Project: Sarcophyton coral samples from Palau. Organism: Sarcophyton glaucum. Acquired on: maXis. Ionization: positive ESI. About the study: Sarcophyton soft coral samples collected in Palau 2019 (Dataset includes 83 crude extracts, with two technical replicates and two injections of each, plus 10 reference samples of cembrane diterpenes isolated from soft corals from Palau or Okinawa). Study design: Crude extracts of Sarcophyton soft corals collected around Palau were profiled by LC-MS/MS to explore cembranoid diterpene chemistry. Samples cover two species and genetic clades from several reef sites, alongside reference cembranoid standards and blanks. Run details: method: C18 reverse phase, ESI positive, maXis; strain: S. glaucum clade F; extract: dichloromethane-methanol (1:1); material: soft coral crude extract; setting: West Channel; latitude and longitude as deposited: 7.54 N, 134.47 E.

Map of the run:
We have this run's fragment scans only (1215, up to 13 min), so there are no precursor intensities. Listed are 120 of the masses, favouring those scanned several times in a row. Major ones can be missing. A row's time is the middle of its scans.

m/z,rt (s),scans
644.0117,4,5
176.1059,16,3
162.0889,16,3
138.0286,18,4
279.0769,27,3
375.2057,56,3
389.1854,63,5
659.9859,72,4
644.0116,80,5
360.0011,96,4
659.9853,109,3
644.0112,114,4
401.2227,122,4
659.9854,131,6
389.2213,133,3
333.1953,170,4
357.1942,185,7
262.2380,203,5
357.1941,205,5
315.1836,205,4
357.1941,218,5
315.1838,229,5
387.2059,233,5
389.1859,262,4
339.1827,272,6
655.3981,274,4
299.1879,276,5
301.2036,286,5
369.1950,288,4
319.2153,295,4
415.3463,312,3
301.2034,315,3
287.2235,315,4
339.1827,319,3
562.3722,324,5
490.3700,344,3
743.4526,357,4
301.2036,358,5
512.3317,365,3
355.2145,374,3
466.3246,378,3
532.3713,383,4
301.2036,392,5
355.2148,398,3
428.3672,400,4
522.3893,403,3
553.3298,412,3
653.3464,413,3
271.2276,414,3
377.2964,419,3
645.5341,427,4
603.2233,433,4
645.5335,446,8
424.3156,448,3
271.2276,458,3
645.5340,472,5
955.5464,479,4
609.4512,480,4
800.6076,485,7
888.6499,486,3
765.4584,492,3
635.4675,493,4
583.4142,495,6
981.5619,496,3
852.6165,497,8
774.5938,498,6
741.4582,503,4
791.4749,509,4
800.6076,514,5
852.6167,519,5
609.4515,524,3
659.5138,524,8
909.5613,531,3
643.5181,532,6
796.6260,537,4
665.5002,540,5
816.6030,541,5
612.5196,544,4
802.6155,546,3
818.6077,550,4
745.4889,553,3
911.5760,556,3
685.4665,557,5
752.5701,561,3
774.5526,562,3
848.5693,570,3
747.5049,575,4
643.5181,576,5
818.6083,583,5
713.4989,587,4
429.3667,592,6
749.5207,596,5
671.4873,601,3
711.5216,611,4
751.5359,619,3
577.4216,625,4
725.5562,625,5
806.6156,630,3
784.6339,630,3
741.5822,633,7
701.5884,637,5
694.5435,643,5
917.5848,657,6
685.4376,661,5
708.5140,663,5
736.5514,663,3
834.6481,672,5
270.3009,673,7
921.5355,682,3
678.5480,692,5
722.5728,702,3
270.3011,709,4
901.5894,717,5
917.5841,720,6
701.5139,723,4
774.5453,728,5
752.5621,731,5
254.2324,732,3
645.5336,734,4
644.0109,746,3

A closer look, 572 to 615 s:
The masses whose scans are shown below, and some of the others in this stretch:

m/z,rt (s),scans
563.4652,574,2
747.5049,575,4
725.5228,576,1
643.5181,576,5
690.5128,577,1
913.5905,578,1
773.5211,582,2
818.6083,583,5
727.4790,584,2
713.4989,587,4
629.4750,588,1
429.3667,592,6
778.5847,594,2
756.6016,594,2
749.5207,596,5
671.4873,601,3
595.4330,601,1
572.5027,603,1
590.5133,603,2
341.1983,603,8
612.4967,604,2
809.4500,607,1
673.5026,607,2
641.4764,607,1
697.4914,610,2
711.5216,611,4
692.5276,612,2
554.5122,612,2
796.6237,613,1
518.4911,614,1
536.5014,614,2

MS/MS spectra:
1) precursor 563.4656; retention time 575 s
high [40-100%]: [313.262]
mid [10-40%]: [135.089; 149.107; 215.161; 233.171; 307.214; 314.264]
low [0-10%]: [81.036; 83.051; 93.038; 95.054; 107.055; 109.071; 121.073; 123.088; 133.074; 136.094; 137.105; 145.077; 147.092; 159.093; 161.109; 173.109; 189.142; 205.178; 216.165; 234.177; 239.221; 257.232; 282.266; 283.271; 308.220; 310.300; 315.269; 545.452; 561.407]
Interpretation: By mass alone: 149.107 C9H13N2+, 147.092 C9H11N2+. Candidate ion formulas, none certain: C30H63N2O7+, score 0.25.

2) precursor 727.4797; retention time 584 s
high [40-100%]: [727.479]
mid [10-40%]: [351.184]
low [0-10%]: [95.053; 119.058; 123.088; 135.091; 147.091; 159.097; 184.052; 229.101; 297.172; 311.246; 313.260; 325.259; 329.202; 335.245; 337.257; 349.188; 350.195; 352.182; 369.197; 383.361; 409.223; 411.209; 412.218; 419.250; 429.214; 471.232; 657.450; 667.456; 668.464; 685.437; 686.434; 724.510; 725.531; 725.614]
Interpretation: Mass differences fit C2H4O2 to 667.456. By mass alone: 147.091 C9H11N2+.

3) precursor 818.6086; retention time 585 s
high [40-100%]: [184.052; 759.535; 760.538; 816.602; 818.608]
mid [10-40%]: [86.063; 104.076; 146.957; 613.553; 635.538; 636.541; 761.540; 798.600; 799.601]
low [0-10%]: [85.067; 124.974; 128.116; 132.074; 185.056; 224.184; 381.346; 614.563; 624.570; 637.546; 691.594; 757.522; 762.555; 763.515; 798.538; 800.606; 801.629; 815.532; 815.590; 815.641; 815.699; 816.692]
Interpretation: Mass differences fit HF to 798.600, C3H9N to 759.535.

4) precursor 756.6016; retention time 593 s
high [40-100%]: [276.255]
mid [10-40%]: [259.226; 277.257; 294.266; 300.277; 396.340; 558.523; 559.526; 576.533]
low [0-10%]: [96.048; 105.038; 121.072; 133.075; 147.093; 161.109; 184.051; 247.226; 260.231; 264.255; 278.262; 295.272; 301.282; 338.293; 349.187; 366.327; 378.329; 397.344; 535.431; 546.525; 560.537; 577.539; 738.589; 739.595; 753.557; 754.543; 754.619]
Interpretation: Tentative composition C43H82NO9+. A better scan would help confirm this.

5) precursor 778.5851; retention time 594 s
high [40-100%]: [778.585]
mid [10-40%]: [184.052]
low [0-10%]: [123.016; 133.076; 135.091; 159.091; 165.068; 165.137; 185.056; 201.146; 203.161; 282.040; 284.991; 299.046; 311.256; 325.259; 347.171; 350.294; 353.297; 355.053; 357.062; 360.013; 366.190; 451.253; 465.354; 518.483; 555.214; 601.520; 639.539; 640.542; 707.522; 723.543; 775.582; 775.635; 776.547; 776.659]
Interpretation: Tentative composition C43H81NNaO9+. This ion alone may not settle the call. (p = 0.64).
Fragment ions: 184.052: C12H8O2+• | 311.256: C17H36NaO3+ | 347.171: C16H27O8+ | 465.354: C26H50NaO5+ | 601.520: C39H69O4+ | 778.585: precursor

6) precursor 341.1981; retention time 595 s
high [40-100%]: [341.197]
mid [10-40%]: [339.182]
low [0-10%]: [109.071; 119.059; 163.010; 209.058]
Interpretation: Candidate ion formulas, none certain: C19H25N4O2+, score 0.36.

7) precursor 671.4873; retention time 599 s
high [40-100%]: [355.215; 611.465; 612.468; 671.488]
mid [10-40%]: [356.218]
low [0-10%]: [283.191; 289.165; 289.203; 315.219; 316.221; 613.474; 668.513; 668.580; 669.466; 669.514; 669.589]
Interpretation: [M+Na]+ of C39H68O7; a weak lead is Uvaricin, CCCCCCCCCCC(OC(C)=O)C1CCC(C2CCC(C(O)CCCCCCCCCCCCC3=CC(C)OC3=O)O2)O1 or something close to it.

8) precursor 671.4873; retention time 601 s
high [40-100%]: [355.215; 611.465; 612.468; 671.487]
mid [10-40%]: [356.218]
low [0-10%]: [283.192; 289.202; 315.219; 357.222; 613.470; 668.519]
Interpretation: Tentative composition C39H68NaO7+.

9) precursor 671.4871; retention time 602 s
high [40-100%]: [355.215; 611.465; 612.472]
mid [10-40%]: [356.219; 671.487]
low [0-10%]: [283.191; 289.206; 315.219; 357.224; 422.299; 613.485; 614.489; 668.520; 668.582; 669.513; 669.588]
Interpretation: [M+Na]+ of C39H68O7; a weak lead is Uvaricin, CCCCCCCCCCC(OC(C)=O)C1CCC(C2CCC(C(O)CCCCCCCCCCCCC3=CC(C)OC3=O)O2)O1 or something close to it. (p = 0.64).
Fragment ions: 611.465: C37H64NaO5+ loss of C2H4O2 | 612.472: C37H65NaO5+• | 671.487: precursor

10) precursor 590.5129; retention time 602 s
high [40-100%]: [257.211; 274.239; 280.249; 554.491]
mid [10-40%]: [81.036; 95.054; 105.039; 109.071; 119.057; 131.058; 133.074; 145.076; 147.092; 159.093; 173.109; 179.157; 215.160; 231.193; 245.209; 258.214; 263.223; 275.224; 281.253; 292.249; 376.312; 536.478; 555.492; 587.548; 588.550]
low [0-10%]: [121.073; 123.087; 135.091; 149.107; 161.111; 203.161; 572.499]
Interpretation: Mass differences fit 2 H2O to 554.491. By mass alone: 149.107 C9H13N2+, 147.092 C9H11N2+, 145.076 C9H9N2+.

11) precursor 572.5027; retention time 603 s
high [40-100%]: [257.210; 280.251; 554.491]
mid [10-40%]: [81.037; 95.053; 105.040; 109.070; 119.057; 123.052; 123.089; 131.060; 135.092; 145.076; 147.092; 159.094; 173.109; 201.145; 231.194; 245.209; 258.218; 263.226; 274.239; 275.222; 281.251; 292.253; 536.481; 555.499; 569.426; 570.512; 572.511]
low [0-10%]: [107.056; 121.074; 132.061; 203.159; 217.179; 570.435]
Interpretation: Mass differences fit H2O to 554.491, 2 H2O to 536.481. By mass alone: 145.076 C9H9N2+, 135.092 C8H11N2+, 131.060 C8H7N2+.

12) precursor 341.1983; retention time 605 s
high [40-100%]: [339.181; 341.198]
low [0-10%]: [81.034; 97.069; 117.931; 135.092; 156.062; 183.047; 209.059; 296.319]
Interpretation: By mass alone: 135.092 C8H11N2+. Candidate ion formulas, none certain: C19H25N4O2+, score 0.14.

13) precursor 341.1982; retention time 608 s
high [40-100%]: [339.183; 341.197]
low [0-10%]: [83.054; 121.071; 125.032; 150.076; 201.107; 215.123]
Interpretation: Candidate ion formulas, none certain: C19H25N4O2+, score 0.09.

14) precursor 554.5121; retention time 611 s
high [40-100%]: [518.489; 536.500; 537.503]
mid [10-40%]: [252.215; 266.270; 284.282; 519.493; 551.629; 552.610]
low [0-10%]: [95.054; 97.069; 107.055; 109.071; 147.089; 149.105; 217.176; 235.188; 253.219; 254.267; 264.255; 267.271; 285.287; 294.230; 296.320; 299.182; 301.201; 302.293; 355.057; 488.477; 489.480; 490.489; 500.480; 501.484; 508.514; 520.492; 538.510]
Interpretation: Mass differences fit H2O to 536.500, 2 H2O to 518.489.

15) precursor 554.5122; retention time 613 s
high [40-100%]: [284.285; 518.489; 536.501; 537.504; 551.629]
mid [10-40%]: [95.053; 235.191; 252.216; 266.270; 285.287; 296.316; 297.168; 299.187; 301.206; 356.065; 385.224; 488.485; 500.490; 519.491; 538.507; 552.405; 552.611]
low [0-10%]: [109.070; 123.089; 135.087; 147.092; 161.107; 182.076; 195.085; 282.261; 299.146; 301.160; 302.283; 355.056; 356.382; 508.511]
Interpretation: Mass differences fit H2O to 536.501, 2 H2O to 518.489. By mass alone: 147.092 C9H11N2+.

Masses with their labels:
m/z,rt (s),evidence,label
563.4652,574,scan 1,unassigned
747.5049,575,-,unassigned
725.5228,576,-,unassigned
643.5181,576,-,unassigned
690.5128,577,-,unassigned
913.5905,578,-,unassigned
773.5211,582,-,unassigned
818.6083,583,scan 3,unassigned
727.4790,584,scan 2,unassigned
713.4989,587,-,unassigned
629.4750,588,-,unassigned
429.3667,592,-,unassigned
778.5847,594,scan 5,tentatively C43H81NNaO9+
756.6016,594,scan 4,tentatively C43H82NO9+
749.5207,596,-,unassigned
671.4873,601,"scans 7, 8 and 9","tentatively Uvaricin or an isomer, C39H68O7 [M+Na]+"
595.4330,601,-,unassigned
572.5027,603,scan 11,unassigned
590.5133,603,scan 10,unassigned
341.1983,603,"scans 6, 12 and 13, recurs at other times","unassigned (perhaps background, or a peak's tail)"
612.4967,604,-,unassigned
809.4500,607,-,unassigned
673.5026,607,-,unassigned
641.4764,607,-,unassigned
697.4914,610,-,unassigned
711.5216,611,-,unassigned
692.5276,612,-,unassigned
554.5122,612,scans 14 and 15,unassigned
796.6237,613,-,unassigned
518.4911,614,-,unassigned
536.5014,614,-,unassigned